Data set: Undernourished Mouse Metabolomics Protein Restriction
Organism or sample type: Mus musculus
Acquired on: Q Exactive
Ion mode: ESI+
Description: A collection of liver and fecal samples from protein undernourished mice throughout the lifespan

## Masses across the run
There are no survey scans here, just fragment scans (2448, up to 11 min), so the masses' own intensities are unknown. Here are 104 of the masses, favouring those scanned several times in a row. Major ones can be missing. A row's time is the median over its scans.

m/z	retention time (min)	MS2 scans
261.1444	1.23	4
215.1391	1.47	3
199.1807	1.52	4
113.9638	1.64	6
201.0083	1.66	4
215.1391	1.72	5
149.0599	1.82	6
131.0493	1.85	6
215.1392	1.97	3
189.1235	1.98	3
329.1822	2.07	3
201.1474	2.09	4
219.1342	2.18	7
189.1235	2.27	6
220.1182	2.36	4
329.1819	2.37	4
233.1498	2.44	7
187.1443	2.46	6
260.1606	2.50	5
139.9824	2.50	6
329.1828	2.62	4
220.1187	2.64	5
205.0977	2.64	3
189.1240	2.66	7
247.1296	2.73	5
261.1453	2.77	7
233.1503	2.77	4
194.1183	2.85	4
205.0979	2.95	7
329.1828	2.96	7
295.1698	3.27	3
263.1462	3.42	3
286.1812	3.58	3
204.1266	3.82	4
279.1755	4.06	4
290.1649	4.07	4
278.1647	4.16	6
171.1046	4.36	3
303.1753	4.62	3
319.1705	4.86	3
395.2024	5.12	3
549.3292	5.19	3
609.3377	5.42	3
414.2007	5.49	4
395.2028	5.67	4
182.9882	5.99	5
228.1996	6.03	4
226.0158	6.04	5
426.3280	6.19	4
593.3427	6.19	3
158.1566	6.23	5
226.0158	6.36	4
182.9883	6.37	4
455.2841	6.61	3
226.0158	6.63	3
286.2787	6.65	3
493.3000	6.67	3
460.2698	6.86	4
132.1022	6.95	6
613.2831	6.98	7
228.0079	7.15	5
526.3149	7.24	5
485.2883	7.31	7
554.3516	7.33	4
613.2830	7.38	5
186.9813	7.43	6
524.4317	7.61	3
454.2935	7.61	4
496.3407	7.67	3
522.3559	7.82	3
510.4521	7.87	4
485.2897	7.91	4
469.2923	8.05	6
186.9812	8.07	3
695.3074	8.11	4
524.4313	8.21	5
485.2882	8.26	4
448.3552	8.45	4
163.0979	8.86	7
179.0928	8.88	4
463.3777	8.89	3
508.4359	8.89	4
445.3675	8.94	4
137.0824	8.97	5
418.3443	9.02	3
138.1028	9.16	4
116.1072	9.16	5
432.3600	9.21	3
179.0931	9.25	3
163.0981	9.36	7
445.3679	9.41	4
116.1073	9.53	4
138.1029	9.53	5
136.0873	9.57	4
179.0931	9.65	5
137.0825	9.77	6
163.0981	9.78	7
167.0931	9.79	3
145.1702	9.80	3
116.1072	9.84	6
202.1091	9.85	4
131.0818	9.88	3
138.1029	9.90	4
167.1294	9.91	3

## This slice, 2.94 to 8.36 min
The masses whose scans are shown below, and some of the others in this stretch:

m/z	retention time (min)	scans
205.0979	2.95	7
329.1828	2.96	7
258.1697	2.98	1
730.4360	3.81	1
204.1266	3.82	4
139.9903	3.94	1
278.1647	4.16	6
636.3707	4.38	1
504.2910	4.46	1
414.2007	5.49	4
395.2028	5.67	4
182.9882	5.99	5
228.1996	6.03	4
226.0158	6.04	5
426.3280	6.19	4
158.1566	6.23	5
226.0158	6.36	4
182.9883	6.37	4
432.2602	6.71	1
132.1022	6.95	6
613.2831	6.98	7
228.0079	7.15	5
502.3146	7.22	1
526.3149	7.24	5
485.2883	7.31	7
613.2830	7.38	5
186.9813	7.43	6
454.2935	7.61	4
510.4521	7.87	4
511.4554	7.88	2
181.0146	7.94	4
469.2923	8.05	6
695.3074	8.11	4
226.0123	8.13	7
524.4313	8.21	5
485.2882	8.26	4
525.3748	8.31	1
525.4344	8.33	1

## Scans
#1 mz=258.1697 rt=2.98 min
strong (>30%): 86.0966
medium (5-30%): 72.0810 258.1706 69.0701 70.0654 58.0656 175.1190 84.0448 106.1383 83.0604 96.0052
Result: C13H24NO4+; most likely C13H23NO4 as [M+H]+. No structure assigned. A better scan would help confirm this.
Candidates for C13H23NO4 [M+H]+, with the chance of each:
- 4-oxo-4-(2,2,6,6-tetramethylpiperidin-4-yl)oxybutanoic acid, CC1(C)CC(OC(=O)CCC(=O)O)CC(C)(C)N1: 28%
- COC(=O)CC(=O)OC1CC(C)(C)NC(C)(C)C1: 5%
- other: 67%
Peak assignments:
- 58.0656: C3H8N+
- 69.0701: C5H9+ loss of C8H15NO4
- 70.0654: C4H8N+ loss of C9H16O4
- 72.0810: C4H10N+ loss of C9H14O4
- 84.0448: C4H6NO+ loss of C9H18O3
- 86.0966: C5H12N+ loss of C8H12O4
- 258.1706: C13H24NO4+ precursor

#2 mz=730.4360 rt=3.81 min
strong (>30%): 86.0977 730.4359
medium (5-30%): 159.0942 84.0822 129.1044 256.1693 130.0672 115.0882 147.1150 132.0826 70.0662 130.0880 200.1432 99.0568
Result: Best ion formula, uncertain: C34H56N11O7+.

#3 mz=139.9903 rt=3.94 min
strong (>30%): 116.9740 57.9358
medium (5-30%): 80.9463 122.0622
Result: Likely inorganic or metal-containing ion.

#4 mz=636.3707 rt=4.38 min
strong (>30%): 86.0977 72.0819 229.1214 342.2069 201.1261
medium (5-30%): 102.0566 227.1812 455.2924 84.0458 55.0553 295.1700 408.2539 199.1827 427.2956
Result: Best ion formula, uncertain: C28H51N7NaO8+. Another ion of the same compound would help confirm this.

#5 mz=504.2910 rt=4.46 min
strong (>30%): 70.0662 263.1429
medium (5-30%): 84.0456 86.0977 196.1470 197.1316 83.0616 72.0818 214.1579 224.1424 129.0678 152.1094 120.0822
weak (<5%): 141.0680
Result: Best ion formula, uncertain: C25H44NO7S+. What was isolated is the M+2 isotope of that ion.

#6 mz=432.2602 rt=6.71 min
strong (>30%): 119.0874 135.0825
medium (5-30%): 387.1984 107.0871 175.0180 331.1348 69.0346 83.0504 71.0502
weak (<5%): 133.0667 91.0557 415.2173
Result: Best ion formula, uncertain: C21H38NO8+. This spectrum alone may not be enough to confirm it. Much of the strong signal is not assigned to this ion.

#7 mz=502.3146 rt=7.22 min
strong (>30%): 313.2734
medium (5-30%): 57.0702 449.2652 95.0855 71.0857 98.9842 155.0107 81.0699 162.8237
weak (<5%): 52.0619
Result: Probably LPG 16:0, C22H45O9P, as [M+NH4]+.
Peak assignments:
- 57.0702: C4H9+
- 71.0857: C5H11+
- 81.0699: C6H9+
- 95.0855: C7H11+
- 98.9842: H4O4P+
- 155.0107: C3H8O5P+
- 313.2734: C19H37O3+
- 449.2652: C22H42O7P+ loss of 2 H2O + NH3

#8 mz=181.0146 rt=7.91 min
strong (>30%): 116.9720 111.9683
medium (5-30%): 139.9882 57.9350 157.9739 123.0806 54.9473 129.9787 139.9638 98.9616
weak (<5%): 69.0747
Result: Likely inorganic or metal-containing ion.

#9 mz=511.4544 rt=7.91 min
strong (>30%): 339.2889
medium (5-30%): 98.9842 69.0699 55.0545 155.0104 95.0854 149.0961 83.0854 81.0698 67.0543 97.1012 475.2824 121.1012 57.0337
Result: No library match. Formula: undetermined. Fragments with one fitting formula: 121.1012 C9H13+, 97.1012 C7H13+, 95.0854 C7H11+, 83.0854 C6H11+, 81.0698 C6H9+, 69.0699 C5H9+, 67.0543 C5H7+, 57.0337 C3H5O+, 55.0545 C4H7+.

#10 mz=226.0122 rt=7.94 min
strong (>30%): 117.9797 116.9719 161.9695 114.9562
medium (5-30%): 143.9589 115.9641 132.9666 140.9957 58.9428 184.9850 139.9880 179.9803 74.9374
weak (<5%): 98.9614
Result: Likely inorganic or metal-containing ion.

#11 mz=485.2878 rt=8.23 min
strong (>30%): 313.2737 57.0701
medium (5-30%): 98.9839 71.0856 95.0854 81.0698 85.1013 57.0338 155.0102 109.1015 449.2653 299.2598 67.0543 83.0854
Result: Tentatively the lipid LPG 16:0 (C22H45O9P, [M+H]+).
Peak assignments:
- 57.0338: C3H5O+
- 57.0701: C4H9+
- 67.0543: C5H7+
- 71.0856: C5H11+
- 81.0698: C6H9+
- 83.0854: C6H11+
- 85.1013: C6H13+
- 95.0854: C7H11+
- 98.9839: H4O4P+
- 109.1015: C8H13+
- 155.0102: C3H8O5P+
- 299.2598: C18H35O3+ loss of C4H11O6P
- 313.2737: C19H37O3+ loss of C3H9O6P
- 449.2653: C22H42O7P+ loss of 2 H2O

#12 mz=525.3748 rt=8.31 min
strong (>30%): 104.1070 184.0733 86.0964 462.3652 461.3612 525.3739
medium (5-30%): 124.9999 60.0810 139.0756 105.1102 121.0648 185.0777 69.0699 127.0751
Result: Ion formula C26H55NO7P+; adduct and structure open. What was isolated is the M+1 isotope of that ion.

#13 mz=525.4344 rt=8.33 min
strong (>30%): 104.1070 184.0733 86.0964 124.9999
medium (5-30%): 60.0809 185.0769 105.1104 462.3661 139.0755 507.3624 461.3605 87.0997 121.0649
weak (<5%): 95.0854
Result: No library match. Formula: undetermined. Fragments with one fitting formula: 104.1070 C5H14NO+, 86.0964 C5H12N+, 60.0809 C3H10N+.

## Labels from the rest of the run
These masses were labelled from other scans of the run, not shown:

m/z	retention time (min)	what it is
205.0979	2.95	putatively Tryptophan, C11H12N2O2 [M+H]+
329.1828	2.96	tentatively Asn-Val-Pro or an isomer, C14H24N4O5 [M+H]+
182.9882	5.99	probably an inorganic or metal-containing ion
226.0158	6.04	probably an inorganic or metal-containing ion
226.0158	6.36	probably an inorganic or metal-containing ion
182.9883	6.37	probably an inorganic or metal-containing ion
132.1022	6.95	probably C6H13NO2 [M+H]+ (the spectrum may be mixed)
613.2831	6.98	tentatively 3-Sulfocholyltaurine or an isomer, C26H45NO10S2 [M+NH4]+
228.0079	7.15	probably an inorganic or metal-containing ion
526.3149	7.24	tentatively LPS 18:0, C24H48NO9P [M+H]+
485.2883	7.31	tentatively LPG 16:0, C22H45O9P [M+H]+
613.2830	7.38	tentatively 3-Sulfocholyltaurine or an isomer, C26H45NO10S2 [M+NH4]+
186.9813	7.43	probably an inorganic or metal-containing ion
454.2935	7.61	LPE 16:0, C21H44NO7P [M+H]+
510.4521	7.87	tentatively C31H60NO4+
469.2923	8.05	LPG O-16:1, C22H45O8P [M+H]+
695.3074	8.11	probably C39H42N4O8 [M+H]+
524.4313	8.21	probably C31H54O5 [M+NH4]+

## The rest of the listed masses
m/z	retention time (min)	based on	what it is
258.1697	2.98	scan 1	probably C13H23NO4 [M+H]+
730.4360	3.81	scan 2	tentatively C34H56N11O7+
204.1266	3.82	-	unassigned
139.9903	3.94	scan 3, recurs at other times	probably an inorganic or metal-containing ion (perhaps background, or a peak's tail)
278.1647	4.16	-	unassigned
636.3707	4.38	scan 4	tentatively C28H51N7NaO8+
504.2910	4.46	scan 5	perhaps an isotope peak of C25H44NO7S+
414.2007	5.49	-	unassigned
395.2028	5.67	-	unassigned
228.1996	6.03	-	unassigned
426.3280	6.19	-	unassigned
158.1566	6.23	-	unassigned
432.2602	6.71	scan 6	tentatively C21H38NO8+ (the spectrum may be mixed)
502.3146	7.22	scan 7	likely LPG 16:0, C22H45O9P [M+NH4]+
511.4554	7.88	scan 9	unassigned
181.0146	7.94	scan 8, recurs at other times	probably an inorganic or metal-containing ion (perhaps background, or a peak's tail)
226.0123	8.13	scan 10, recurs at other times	probably an inorganic or metal-containing ion (perhaps background, or a peak's tail)
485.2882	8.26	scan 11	tentatively LPG 16:0, C22H45O9P [M+H]+
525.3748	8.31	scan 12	perhaps an isotope peak of C26H55NO7P+
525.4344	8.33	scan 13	unassigned